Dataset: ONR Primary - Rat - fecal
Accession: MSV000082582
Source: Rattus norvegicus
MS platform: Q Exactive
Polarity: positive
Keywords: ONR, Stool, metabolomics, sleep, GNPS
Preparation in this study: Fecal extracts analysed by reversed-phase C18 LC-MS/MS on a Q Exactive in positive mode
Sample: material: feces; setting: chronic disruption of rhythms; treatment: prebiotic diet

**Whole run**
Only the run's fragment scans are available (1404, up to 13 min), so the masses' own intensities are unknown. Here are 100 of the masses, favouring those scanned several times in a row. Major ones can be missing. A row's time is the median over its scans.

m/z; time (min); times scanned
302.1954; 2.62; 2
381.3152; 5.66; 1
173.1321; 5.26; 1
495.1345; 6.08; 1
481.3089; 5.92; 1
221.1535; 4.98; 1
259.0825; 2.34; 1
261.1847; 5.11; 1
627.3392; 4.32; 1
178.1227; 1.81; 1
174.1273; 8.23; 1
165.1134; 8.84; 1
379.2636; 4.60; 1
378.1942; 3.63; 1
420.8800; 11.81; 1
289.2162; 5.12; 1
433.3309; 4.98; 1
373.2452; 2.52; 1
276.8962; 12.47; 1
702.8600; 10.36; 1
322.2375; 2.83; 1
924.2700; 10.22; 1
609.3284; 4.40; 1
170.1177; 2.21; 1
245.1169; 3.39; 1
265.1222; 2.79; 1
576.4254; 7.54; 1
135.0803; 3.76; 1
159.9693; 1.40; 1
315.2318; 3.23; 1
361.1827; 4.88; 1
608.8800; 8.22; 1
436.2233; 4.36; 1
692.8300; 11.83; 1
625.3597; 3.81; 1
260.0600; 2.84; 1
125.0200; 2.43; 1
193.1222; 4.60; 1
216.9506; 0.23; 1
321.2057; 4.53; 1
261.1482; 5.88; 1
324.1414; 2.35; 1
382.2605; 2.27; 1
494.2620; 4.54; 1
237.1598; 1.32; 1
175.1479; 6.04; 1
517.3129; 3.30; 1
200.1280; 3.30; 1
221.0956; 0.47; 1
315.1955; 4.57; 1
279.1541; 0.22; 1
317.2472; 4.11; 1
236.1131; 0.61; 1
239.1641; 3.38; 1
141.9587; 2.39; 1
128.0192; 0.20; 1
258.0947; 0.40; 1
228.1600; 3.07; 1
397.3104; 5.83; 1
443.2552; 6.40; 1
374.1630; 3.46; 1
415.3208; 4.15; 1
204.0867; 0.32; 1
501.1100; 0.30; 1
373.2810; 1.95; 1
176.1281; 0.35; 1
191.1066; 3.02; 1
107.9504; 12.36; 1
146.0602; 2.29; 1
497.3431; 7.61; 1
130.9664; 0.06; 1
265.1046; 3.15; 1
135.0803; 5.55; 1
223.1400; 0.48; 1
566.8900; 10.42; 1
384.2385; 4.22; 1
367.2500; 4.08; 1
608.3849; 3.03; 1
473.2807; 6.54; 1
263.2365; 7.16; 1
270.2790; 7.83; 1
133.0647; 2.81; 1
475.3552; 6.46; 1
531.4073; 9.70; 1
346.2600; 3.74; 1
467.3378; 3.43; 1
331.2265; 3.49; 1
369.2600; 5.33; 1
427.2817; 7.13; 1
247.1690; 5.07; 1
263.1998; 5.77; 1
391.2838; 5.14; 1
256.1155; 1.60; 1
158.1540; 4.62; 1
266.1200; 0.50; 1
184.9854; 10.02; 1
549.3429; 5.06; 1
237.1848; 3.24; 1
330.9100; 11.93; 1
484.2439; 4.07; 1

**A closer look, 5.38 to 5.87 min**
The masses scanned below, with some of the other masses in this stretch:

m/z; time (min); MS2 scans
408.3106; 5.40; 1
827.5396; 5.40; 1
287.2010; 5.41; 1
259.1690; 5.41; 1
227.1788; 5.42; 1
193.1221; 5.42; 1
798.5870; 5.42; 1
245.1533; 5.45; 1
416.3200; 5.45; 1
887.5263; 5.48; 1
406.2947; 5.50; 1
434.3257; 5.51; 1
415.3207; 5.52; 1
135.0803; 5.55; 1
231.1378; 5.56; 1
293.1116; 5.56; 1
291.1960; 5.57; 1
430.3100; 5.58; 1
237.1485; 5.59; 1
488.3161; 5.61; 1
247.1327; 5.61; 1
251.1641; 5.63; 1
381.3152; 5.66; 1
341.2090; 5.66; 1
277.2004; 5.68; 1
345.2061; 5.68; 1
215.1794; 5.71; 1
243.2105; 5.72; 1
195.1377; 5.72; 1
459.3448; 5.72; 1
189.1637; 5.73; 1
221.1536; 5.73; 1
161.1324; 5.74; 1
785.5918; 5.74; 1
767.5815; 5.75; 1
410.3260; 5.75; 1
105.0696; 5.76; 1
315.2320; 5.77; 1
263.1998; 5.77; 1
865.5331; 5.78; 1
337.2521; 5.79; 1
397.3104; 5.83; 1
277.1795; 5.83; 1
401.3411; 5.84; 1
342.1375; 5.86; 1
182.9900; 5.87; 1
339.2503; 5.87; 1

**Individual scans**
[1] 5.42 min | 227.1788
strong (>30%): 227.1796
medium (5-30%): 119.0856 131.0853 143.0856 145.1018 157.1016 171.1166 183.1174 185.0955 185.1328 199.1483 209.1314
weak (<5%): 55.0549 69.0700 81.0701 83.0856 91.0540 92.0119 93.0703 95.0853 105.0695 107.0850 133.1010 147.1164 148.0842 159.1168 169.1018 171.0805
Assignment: The ion is C17H23+.
Peaks:
  227.1796 = precursor
  199.1483 = C15H19+ (loss of C2H4)
  185.1328 = C14H17+ (loss of C3H6)
  183.1174 = C14H15+ (loss of C3H8)
  171.1166 = C13H15+ (loss of C4H8)
  169.1018 = C13H13+ (loss of C4H10)
  159.1168 = C12H15+ (loss of C5H8)
  157.1016 = C12H13+ (loss of C5H10)
  147.1164 = C11H15+ (loss of C6H8)
  145.1018 = C11H13+ (loss of C6H10)
  143.0856 = C11H11+ (loss of C6H12)
  133.1010 = C10H13+ (loss of C7H10)
  131.0853 = C10H11+ (loss of C7H12)
  119.0856 = C9H11+ (loss of C8H12)
  107.0850 = C8H11+ (loss of C9H12)
  105.0695 = C8H9+ (loss of C9H14)
  95.0853 = C7H11+ (loss of C10H12)
  93.0703 = C7H9+ (loss of C10H14)
  91.0540 = C7H7+ (loss of C10H16)
  83.0856 = C6H11+ (loss of C11H12)
  81.0701 = C6H9+ (loss of C11H14)
  69.0700 = C5H9+ (loss of C12H14)
  55.0549 = C4H7+ (loss of C13H16)

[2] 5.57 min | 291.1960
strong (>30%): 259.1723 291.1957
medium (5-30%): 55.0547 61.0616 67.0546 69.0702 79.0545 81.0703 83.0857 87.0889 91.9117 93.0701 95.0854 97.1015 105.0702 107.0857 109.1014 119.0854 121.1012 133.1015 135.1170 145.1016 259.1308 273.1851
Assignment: Likely formula C18H26O3 ([M+H]+, ion C18H27O3+). This scan alone may not settle the call.
Peaks:
  291.1957 = precursor
  273.1851 = C18H25O2+ (loss of H2O)
  145.1016 = C11H13+ (loss of C7H14O3)
  135.1170 = C10H15+ (loss of C8H12O3)
  133.1015 = C10H13+ (loss of C8H14O3)
  121.1012 = C9H13+ (loss of C9H14O3)
  119.0854 = C9H11+ (loss of C9H16O3)
  109.1014 = C8H13+ (loss of C10H14O3)
  107.0857 = C8H11+ (loss of C10H16O3)
  105.0702 = C8H9+ (loss of C10H18O3)
  97.1015 = C7H13+ (loss of C11H14O3)
  95.0854 = C7H11+ (loss of C11H16O3)
  93.0701 = C7H9+ (loss of C11H18O3)
  83.0857 = C6H11+
  81.0703 = C6H9+
  79.0545 = C6H7+
  69.0702 = C5H9+
  67.0546 = C5H7+
  55.0547 = C4H7+
Possible structures for C18H26O3 [M+H]+ (probability):
  COC(=O)C1(C)CCCC2(C)C3CCC(=O)C=C3CCC12: 22%
  COC(=O)C1(C)CCCC2(C)C3=CC(=O)CCC3CCC12: 5%
  C=C1CCC2C(C(=O)OC)CCCC2(C)C1C=CC(C)=O: 4%
  none of these: 69%

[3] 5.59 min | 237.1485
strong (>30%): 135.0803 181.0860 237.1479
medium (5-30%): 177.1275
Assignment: The ion is C14H21O3+.
Peaks:
  237.1479 = precursor
  181.0860 = C10H13O3+ (loss of C4H8)
  177.1275 = C12H17O+ (loss of C2H4O2)
  135.0803 = C9H11O+ (loss of C5H10O2)

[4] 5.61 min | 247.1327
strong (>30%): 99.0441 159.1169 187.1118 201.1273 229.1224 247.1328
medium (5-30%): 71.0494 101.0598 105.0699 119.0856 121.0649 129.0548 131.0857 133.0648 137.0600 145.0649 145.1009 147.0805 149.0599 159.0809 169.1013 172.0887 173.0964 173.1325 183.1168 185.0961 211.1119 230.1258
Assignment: The ion is C15H19O3+.
Peaks:
  247.1328 = precursor
  229.1224 = C15H17O2+ (loss of H2O)
  211.1119 = C15H15O+ (loss of 2 H2O)
  201.1273 = C14H17O+ (loss of CH2O2)
  187.1118 = C13H15O+ (loss of C2H4O2)
  185.0961 = C13H13O+ (loss of C2H6O2)
  183.1168 = C14H15+ (loss of CH2O2 + H2O)
  173.1325 = C13H17+ (loss of C2H2O3)
  173.0964 = C12H13O+ (loss of C3H6O2)
  172.0887 = C12H12O+•
  169.1013 = C13H13+ (loss of C2H6O3)
  159.1169 = C12H15+ (loss of C3H4O3)
  159.0809 = C11H11O+ (loss of C4H8O2)
  149.0599 = C9H9O2+ (loss of C6H10O)
  147.0805 = C10H11O+ (loss of C5H8O2)
  145.1009 = C11H13+ (loss of C4H6O3)
  145.0649 = C10H9O+ (loss of C5H10O2)
  137.0600 = C8H9O2+ (loss of C7H10O)
  133.0648 = C9H9O+ (loss of C6H10O2)
  131.0857 = C10H11+ (loss of C5H8O3)
  129.0548 = C6H9O3+ (loss of C9H10)
  121.0649 = C8H9O+ (loss of C7H10O2)
  119.0856 = C9H11+ (loss of C6H8O3)
  105.0699 = C8H9+ (loss of C7H10O3)
  101.0598 = C5H9O2+ (loss of C10H10O)
  99.0441 = C5H7O2+ (loss of C10H12O)
  71.0494 = C4H7O+ (loss of C11H12O2)

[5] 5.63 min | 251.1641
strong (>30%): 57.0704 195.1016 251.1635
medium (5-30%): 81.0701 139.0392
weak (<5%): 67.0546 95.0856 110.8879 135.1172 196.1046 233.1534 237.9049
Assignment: The ion is C15H23O3+. Likely class: Benzene and substituted derivatives.
Peaks:
  251.1635 = precursor
  233.1534 = C15H21O2+ (loss of H2O)
  195.1016 = C11H15O3+ (loss of C4H8)
  139.0392 = C7H7O3+ (loss of C8H16)
  135.1172 = C10H15+ (loss of C5H8O3)
  95.0856 = C7H11+ (loss of C8H12O3)
  81.0701 = C6H9+ (loss of C9H14O3)
  67.0546 = C5H7+ (loss of C10H16O3)
  57.0704 = C4H9+ (loss of C11H14O3)

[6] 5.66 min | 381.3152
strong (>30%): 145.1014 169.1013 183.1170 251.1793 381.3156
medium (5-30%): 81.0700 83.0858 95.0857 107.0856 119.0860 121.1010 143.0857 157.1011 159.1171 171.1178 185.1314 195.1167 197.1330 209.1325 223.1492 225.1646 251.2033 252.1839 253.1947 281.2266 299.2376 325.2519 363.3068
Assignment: The ion is C27H41O+.
Peaks:
  381.3156 = precursor
  325.2519 = C23H33O+ (loss of C4H8)
  299.2376 = C21H31O+ (loss of C6H10)
  281.2266 = C21H29+ (loss of C6H12O)
  253.1947 = C19H25+ (loss of C8H16O)
  251.1793 = C19H23+ (loss of C8H18O)
  225.1646 = C17H21+ (loss of C10H20O)
  223.1492 = C17H19+ (loss of C10H22O)
  209.1325 = C16H17+ (loss of C11H24O)
  197.1330 = C15H17+ (loss of C12H24O)
  195.1167 = C15H15+ (loss of C12H26O)
  183.1170 = C14H15+ (loss of C13H26O)
  171.1178 = C13H15+
  169.1013 = C13H13+
  159.1171 = C12H15+
  157.1011 = C12H13+
  145.1014 = C11H13+
  143.0857 = C11H11+
  121.1010 = C9H13+
  119.0860 = C9H11+
  107.0856 = C8H11+
  95.0857 = C7H11+
  83.0858 = C6H11+
  81.0700 = C6H9+

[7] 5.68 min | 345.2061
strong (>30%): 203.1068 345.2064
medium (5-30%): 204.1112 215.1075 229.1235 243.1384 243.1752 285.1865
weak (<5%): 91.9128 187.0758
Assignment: Likely formula C21H28O4 ([M+H]+, ion C21H29O4+). Likely class: Prenol lipids.
Peaks:
  345.2064 = precursor
  285.1865 = C19H25O2+ (loss of C2H4O2)
  243.1752 = C17H23O+ (loss of C4H6O3)
  243.1384 = C16H19O2+ (loss of C5H10O2)
  229.1235 = C15H17O2+ (loss of C6H12O2)
  215.1075 = C14H15O2+ (loss of C7H14O2)
  203.1068 = C13H15O2+ (loss of C8H14O2)
  187.0758 = C12H11O2+ (loss of C9H18O2)
Possible structures for C21H28O4 [M+H]+ (probability):
  COC(=O)C1(C)CCCC2(C)c3cc(O)c(C(C)C)cc3C(=O)CC12: 13%
  COC(=O)C1(C)CCCC2(C)c3cc(OC)c(C(C)=O)cc3CCC12: 10%
  COC(=O)C1(C)CCCC2(C)c3ccc(C(C)C)cc3OC(=O)CC12: 5%
  none of these: 72%

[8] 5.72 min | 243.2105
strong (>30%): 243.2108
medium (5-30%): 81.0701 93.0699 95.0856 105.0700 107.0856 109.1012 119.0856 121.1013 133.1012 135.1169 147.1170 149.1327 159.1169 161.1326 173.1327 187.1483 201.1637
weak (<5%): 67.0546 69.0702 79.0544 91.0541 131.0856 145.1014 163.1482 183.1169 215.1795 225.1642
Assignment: The ion is C18H27+.
Peaks:
  243.2108 = precursor
  215.1795 = C16H23+ (loss of C2H4)
  201.1637 = C15H21+ (loss of C3H6)
  187.1483 = C14H19+ (loss of C4H8)
  173.1327 = C13H17+ (loss of C5H10)
  163.1482 = C12H19+ (loss of C6H8)
  161.1326 = C12H17+ (loss of C6H10)
  159.1169 = C12H15+ (loss of C6H12)
  149.1327 = C11H17+ (loss of C7H10)
  147.1170 = C11H15+ (loss of C7H12)
  145.1014 = C11H13+ (loss of C7H14)
  135.1169 = C10H15+ (loss of C8H12)
  133.1012 = C10H13+ (loss of C8H14)
  131.0856 = C10H11+ (loss of C8H16)
  121.1013 = C9H13+ (loss of C9H14)
  119.0856 = C9H11+ (loss of C9H16)
  109.1012 = C8H13+ (loss of C10H14)
  107.0856 = C8H11+ (loss of C10H16)
  105.0700 = C8H9+ (loss of C10H18)
  95.0856 = C7H11+ (loss of C11H16)
  93.0699 = C7H9+ (loss of C11H18)
  91.0541 = C7H7+ (loss of C11H20)
  81.0701 = C6H9+ (loss of C12H18)
  79.0544 = C6H7+ (loss of C12H20)
  69.0702 = C5H9+ (loss of C13H18)
  67.0546 = C5H7+ (loss of C13H20)

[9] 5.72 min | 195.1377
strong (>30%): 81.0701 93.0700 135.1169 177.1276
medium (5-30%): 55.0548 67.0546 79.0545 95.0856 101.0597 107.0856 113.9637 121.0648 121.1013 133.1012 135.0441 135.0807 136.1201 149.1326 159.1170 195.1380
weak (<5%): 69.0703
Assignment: The ion is C12H19O2+. Likely class: Lactones.
Peaks:
  195.1380 = precursor
  177.1276 = C12H17O+ (loss of H2O)
  159.1170 = C12H15+ (loss of 2 H2O)
  149.1326 = C11H17+ (loss of CH2O2)
  135.1169 = C10H15+ (loss of C2H4O2)
  135.0807 = C9H11O+ (loss of C3H8O)
  133.1012 = C10H13+ (loss of C2H6O2)
  121.1013 = C9H13+ (loss of C3H6O2)
  121.0648 = C8H9O+ (loss of C4H10O)
  107.0856 = C8H11+ (loss of C4H8O2)
  101.0597 = C5H9O2+ (loss of C7H10)
  95.0856 = C7H11+ (loss of C5H8O2)
  93.0700 = C7H9+ (loss of C5H10O2)
  81.0701 = C6H9+ (loss of C6H10O2)
  79.0545 = C6H7+ (loss of C6H12O2)
  69.0703 = C5H9+ (loss of C7H10O2)
  67.0546 = C5H7+ (loss of C7H12O2)
  55.0548 = C4H7+ (loss of C8H12O2)

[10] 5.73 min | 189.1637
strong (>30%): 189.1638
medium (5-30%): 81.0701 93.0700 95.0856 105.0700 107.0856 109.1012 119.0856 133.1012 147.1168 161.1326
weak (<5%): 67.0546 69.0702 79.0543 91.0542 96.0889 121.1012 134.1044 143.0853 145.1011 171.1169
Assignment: The ion is C14H21+.
Peaks:
  189.1638 = precursor
  161.1326 = C12H17+ (loss of C2H4)
  147.1168 = C11H15+ (loss of C3H6)
  145.1011 = C11H13+ (loss of C3H8)
  133.1012 = C10H13+ (loss of C4H8)
  121.1012 = C9H13+ (loss of C5H8)
  119.0856 = C9H11+ (loss of C5H10)
  109.1012 = C8H13+ (loss of C6H8)
  107.0856 = C8H11+ (loss of C6H10)
  105.0700 = C8H9+ (loss of C6H12)
  95.0856 = C7H11+ (loss of C7H10)
  93.0700 = C7H9+ (loss of C7H12)
  91.0542 = C7H7+ (loss of C7H14)
  81.0701 = C6H9+ (loss of C8H12)
  79.0543 = C6H7+ (loss of C8H14)
  69.0702 = C5H9+ (loss of C9H12)
  67.0546 = C5H7+ (loss of C9H14)

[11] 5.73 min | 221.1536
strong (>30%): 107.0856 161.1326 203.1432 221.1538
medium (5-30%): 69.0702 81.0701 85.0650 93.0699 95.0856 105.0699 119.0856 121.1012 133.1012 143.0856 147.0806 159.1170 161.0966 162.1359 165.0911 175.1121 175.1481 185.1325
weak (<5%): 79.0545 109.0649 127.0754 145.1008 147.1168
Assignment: The ion is C14H21O2+.
Peaks:
  221.1538 = precursor
  203.1432 = C14H19O+ (loss of H2O)
  185.1325 = C14H17+ (loss of 2 H2O)
  175.1481 = C13H19+ (loss of CH2O2)
  175.1121 = C12H15O+ (loss of C2H6O)
  165.0911 = C10H13O2+ (loss of C4H8)
  161.1326 = C12H17+ (loss of C2H4O2)
  161.0966 = C11H13O+ (loss of C3H8O)
  159.1170 = C12H15+ (loss of C2H6O2)
  147.1168 = C11H15+ (loss of C3H6O2)
  147.0806 = C10H11O+ (loss of C4H10O)
  145.1008 = C11H13+ (loss of C3H8O2)
  143.0856 = C11H11+
  133.1012 = C10H13+ (loss of C4H8O2)
  127.0754 = C7H11O2+ (loss of C7H10)
  121.1012 = C9H13+ (loss of C5H8O2)
  119.0856 = C9H11+ (loss of C5H10O2)
  109.0649 = C7H9O+ (loss of C7H12O)
  107.0856 = C8H11+ (loss of C6H10O2)
  105.0699 = C8H9+ (loss of C6H12O2)
  95.0856 = C7H11+ (loss of C7H10O2)
  93.0699 = C7H9+ (loss of C7H12O2)
  85.0650 = C5H9O+ (loss of C9H12O)
  81.0701 = C6H9+ (loss of C8H12O2)
  79.0545 = C6H7+ (loss of C8H14O2)
  69.0702 = C5H9+ (loss of C9H12O2)

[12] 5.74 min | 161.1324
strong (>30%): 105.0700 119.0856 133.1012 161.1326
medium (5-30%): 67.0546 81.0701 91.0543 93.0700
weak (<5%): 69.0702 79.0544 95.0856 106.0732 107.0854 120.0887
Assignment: The ion is C12H17+.
Peaks:
  161.1326 = precursor
  133.1012 = C10H13+ (loss of C2H4)
  119.0856 = C9H11+ (loss of C3H6)
  107.0854 = C8H11+ (loss of C4H6)
  105.0700 = C8H9+ (loss of C4H8)
  95.0856 = C7H11+ (loss of C5H6)
  93.0700 = C7H9+ (loss of C5H8)
  91.0543 = C7H7+ (loss of C5H10)
  81.0701 = C6H9+ (loss of C6H8)
  79.0544 = C6H7+ (loss of C6H10)
  69.0702 = C5H9+ (loss of C7H8)
  67.0546 = C5H7+ (loss of C7H10)

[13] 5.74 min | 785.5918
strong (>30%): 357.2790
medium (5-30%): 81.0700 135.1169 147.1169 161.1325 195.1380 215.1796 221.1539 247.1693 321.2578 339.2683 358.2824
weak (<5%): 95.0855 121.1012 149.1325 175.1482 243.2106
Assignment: The ion is C48H81O8+. Likely class: Steroids and steroid derivatives.
Peaks:
  357.2790 = C24H37O2+
  339.2683 = C24H35O+
  321.2578 = C24H33+
  247.1693 = C16H23O2+
  243.2106 = C18H27+
  221.1539 = C14H21O2+
  215.1796 = C16H23+
  195.1380 = C12H19O2+
  175.1482 = C13H19+
  161.1325 = C12H17+
  149.1325 = C11H17+
  147.1169 = C11H15+
  135.1169 = C10H15+
  121.1012 = C9H13+
  95.0855 = C7H11+
  81.0700 = C6H9+

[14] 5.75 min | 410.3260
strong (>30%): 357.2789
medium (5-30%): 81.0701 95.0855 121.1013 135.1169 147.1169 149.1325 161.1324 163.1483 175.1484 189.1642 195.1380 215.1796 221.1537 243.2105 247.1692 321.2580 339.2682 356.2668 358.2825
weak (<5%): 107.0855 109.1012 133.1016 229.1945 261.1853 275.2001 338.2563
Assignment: Neutral formula C24H40O4 ([M+NH4]+); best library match Deoxycholic acid, SMILES C1CC2(C)C(CCC3C2CC(O)C2(C)C(C(C)CCC(=O)O)CCC32)CC1O. Could also be ChenoDeoxyCholic acid (CC(CCC(=O)O)C1CCC2C3C(O)CC4CC(O)CCC4(C)C3CCC12C). (Lipids and lipid-like molecules > Steroids and steroid derivatives).
Peaks:
  357.2789 = C24H37O2+ (loss of 2 H2O + NH3)
  339.2682 = C24H35O+
  321.2580 = C24H33+
  221.1537 = C14H21O2+ (loss of C10H23NO2)
  215.1796 = C16H23+
  195.1380 = C12H19O2+
  189.1642 = C14H21+
  175.1484 = C13H19+
  163.1483 = C12H19+
  161.1324 = C12H17+
  149.1325 = C11H17+
  147.1169 = C11H15+
  135.1169 = C10H15+
  133.1016 = C10H13+
  121.1013 = C9H13+
  109.1012 = C8H13+
  107.0855 = C8H11+
  95.0855 = C7H11+
  81.0701 = C6H9+

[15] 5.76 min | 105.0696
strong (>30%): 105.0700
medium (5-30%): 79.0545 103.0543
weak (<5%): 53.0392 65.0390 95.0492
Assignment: The ion is C8H9+.
Peaks:
  105.0700 = precursor
  79.0545 = C6H7+ (loss of C2H2)
  65.0390 = C5H5+ (loss of C3H4)
  53.0392 = C4H5+ (loss of C4H4)

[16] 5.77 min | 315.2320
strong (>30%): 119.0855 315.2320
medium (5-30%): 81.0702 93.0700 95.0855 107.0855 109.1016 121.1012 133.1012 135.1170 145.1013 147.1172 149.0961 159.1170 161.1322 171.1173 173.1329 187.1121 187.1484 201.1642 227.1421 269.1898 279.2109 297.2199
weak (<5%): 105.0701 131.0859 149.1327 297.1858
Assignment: The ion is C21H31O2+.
Peaks:
  315.2320 = precursor
  279.2109 = C21H27+ (loss of 2 H2O)
  269.1898 = C19H25O+ (loss of C2H6O)
  201.1642 = C15H21+ (loss of C6H10O2)
  187.1484 = C14H19+ (loss of C7H12O2)
  187.1121 = C13H15O+ (loss of C8H16O)
  173.1329 = C13H17+ (loss of C8H14O2)
  171.1173 = C13H15+ (loss of C8H16O2)
  161.1322 = C12H17+ (loss of C9H14O2)
  159.1170 = C12H15+ (loss of C9H16O2)
  149.1327 = C11H17+ (loss of C10H14O2)
  149.0961 = C10H13O+ (loss of C11H18O)
  147.1172 = C11H15+ (loss of C10H16O2)
  145.1013 = C11H13+ (loss of C10H18O2)
  135.1170 = C10H15+ (loss of C11H16O2)
  133.1012 = C10H13+ (loss of C11H18O2)
  131.0859 = C10H11+ (loss of C11H20O2)
  121.1012 = C9H13+ (loss of C12H18O2)
  119.0855 = C9H11+ (loss of C12H20O2)
  109.1016 = C8H13+
  107.0855 = C8H11+
  105.0701 = C8H9+
  95.0855 = C7H11+
  93.0700 = C7H9+
  81.0702 = C6H9+
Possible structures (probability):
  5beta-dihydrodeoxycorticosterone, CC12CCC(=O)CC1CCC1C2CCC2(C)C(C(=O)CO)CCC12 as [M+H-H2O]+: 5%
  Tetrahydrodeoxycortisol, CC12CCC(O)CC1CCC1C2CCC2(C)C1CCC2(O)C(=O)CO as [M+H-2H2O]+: 5%
  none of these: 90%

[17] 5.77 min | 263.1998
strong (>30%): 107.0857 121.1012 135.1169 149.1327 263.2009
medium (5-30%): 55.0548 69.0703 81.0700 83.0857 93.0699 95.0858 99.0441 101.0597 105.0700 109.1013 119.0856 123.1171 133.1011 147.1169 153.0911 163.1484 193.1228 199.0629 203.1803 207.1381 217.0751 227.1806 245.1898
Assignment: The ion is C17H27O2+.
Peaks:
  263.2009 = precursor
  245.1898 = C17H25O+ (loss of H2O)
  227.1806 = C17H23+ (loss of 2 H2O)
  207.1381 = C13H19O2+ (loss of C4H8)
  203.1803 = C15H23+ (loss of C2H4O2)
  193.1228 = C12H17O2+ (loss of C5H10)
  163.1484 = C12H19+ (loss of C5H8O2)
  153.0911 = C9H13O2+ (loss of C8H14)
  149.1327 = C11H17+ (loss of C6H10O2)
  147.1169 = C11H15+ (loss of C6H12O2)
  135.1169 = C10H15+ (loss of C7H12O2)
  133.1011 = C10H13+ (loss of C7H14O2)
  123.1171 = C9H15+ (loss of C8H12O2)
  121.1012 = C9H13+ (loss of C8H14O2)
  119.0856 = C9H11+ (loss of C8H16O2)
  109.1013 = C8H13+ (loss of C9H14O2)
  107.0857 = C8H11+ (loss of C9H16O2)
  105.0700 = C8H9+ (loss of C9H18O2)
  101.0597 = C5H9O2+ (loss of C12H18)
  99.0441 = C5H7O2+ (loss of C12H20)
  95.0858 = C7H11+ (loss of C10H16O2)
  93.0699 = C7H9+ (loss of C10H18O2)
  83.0857 = C6H11+ (loss of C11H16O2)
  81.0700 = C6H9+ (loss of C11H18O2)
  69.0703 = C5H9+ (loss of C12H18O2)
  55.0548 = C4H7+

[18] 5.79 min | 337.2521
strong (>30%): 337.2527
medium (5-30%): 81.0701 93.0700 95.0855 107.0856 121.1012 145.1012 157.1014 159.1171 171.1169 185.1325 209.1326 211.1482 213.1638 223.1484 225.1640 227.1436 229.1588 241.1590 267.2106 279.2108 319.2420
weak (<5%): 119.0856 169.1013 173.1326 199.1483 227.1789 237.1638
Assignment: The ion is C24H33O+.
Peaks:
  337.2527 = precursor
  319.2420 = C24H31+ (loss of H2O)
  279.2108 = C21H27+ (loss of C3H6O)
  267.2106 = C20H27+ (loss of C4H6O)
  241.1590 = C17H21O+ (loss of C7H12)
  237.1638 = C18H21+ (loss of C6H12O)
  229.1588 = C16H21O+ (loss of C8H12)
  227.1789 = C17H23+ (loss of C7H10O)
  227.1436 = C16H19O+ (loss of C8H14)
  225.1640 = C17H21+ (loss of C7H12O)
  223.1484 = C17H19+ (loss of C7H14O)
  213.1638 = C16H21+ (loss of C8H12O)
  211.1482 = C16H19+ (loss of C8H14O)
  209.1326 = C16H17+ (loss of C8H16O)
  199.1483 = C15H19+ (loss of C9H14O)
  185.1325 = C14H17+ (loss of C10H16O)
  173.1326 = C13H17+ (loss of C11H16O)
  171.1169 = C13H15+ (loss of C11H18O)
  169.1013 = C13H13+ (loss of C11H20O)
  159.1171 = C12H15+ (loss of C12H18O)
  157.1014 = C12H13+ (loss of C12H20O)
  145.1012 = C11H13+ (loss of C13H20O)
  121.1012 = C9H13+
  119.0856 = C9H11+
  107.0856 = C8H11+
  95.0855 = C7H11+
  93.0700 = C7H9+
  81.0701 = C6H9+

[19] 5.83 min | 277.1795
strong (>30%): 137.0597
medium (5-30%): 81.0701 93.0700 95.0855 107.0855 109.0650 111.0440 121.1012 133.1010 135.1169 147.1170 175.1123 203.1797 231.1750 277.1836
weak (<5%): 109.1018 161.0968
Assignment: The ion is C17H25O3+.
Peaks:
  231.1750 = C16H23O+ (loss of CH2O2)
  203.1797 = C15H23+ (loss of C2H2O3)
  175.1123 = C12H15O+ (loss of C5H10O2)
  161.0968 = C11H13O+ (loss of C6H12O2)
  147.1170 = C11H15+ (loss of C6H10O3)
  137.0597 = C8H9O2+ (loss of C9H16O)
  135.1169 = C10H15+ (loss of C7H10O3)
  133.1010 = C10H13+ (loss of C7H12O3)
  121.1012 = C9H13+ (loss of C8H12O3)
  111.0440 = C6H7O2+ (loss of C11H18O)
  109.1018 = C8H13+ (loss of C9H12O3)
  109.0650 = C7H9O+ (loss of C10H16O2)
  107.0855 = C8H11+ (loss of C9H14O3)
  95.0855 = C7H11+ (loss of C10H14O3)
  93.0700 = C7H9+ (loss of C10H16O3)
  81.0701 = C6H9+ (loss of C11H16O3)

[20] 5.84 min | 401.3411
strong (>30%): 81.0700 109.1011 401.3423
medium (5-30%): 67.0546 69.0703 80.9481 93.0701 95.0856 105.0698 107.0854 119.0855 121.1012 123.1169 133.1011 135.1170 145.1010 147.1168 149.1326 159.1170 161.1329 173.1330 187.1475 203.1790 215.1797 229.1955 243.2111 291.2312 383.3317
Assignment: Likely formula C27H48O4 ([M+H-2H2O]+, ion C27H45O2+). Likely class: Steroids and steroid derivatives.
Peaks:
  401.3423 = precursor
  383.3317 = C27H43O+ (loss of H2O)
  291.2312 = C19H31O2+ (loss of C8H14)
  243.2111 = C18H27+ (loss of C9H18O2)
  229.1955 = C17H25+ (loss of C10H20O2)
  215.1797 = C16H23+ (loss of C11H22O2)
  203.1790 = C15H23+ (loss of C12H22O2)
  187.1475 = C14H19+
  173.1330 = C13H17+
  161.1329 = C12H17+
  159.1170 = C12H15+
  149.1326 = C11H17+
  147.1168 = C11H15+
  145.1010 = C11H13+
  135.1170 = C10H15+
  133.1011 = C10H13+
  123.1169 = C9H15+
  121.1012 = C9H13+
  119.0855 = C9H11+
  109.1011 = C8H13+
  107.0854 = C8H11+
  105.0698 = C8H9+
  95.0856 = C7H11+
  93.0701 = C7H9+
  81.0700 = C6H9+
  69.0703 = C5H9+
  67.0546 = C5H7+
Possible structures for C27H48O4 [M+H-2H2O]+ (probability):
  CC(CCCC(CO)CO)C1CCC2C3CCC4CC(O)CCC4(C)C3CC(O)C12C (in silico): 12%
  CC(CCCC(CO)CO)C1CCC2C3C(O)CC4CCCCC4(C)C3CC(O)C12C (in silico): 7%
  none of these: 81%

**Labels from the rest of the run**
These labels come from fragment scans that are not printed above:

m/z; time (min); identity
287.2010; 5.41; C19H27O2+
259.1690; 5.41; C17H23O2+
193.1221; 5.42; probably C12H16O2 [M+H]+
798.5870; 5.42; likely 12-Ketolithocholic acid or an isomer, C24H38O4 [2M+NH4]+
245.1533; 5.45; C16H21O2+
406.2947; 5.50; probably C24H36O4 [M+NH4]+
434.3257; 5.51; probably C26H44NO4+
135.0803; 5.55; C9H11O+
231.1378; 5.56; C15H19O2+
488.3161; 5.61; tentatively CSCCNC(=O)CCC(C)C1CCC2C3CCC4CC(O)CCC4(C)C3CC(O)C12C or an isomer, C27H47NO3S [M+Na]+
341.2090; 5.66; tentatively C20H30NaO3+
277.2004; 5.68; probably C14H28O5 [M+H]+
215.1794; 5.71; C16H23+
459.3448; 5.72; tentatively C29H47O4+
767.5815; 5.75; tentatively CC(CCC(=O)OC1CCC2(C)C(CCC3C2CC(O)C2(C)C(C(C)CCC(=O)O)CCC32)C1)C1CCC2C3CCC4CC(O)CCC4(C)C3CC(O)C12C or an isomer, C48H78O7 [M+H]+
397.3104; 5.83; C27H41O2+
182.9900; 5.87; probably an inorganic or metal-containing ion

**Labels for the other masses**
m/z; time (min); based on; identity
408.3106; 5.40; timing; probably [M+NH4]+ of the molecule that gives 798.5870 (likely 12-Ketolithocholic acid or an isomer)
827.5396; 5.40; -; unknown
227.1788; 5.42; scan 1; C17H23+
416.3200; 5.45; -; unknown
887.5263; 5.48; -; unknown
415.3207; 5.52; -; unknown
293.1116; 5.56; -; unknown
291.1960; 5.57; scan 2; probably C18H26O3 [M+H]+
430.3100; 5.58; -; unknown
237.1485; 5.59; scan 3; C14H21O3+
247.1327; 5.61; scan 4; C15H19O3+
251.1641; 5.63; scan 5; C15H23O3+
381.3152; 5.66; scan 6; C27H41O+
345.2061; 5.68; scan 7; probably C21H28O4 [M+H]+
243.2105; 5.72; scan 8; C18H27+
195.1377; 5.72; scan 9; C12H19O2+
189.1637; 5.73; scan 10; C14H21+
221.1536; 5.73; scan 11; C14H21O2+
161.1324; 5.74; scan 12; C12H17+
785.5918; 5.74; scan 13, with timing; probably [2M+H]+ of the molecule that gives 410.3260 (putatively Deoxycholic acid or an isomer)
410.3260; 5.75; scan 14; putatively Deoxycholic acid or an isomer, C24H40O4 [M+NH4]+
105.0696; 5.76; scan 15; C8H9+
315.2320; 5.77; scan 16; C21H31O2+
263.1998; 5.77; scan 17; C17H27O2+
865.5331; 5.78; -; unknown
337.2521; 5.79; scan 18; C24H33O+
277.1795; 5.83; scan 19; C17H25O3+
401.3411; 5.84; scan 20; probably C27H48O4 [M+H-2H2O]+
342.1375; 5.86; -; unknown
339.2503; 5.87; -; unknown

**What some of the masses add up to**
- At 5.42 min, 2 masses probably come from one molecule, likely 12-Ketolithocholic acid or an isomer (C24H38O4): 798.5870 [2M+NH4]+ and 408.3106 [M+NH4]+.
- At 5.75 min, 2 masses probably come from one molecule, putatively Deoxycholic acid or an isomer (C24H40O4): 410.3260 [M+NH4]+ and 785.5918 [2M+H]+.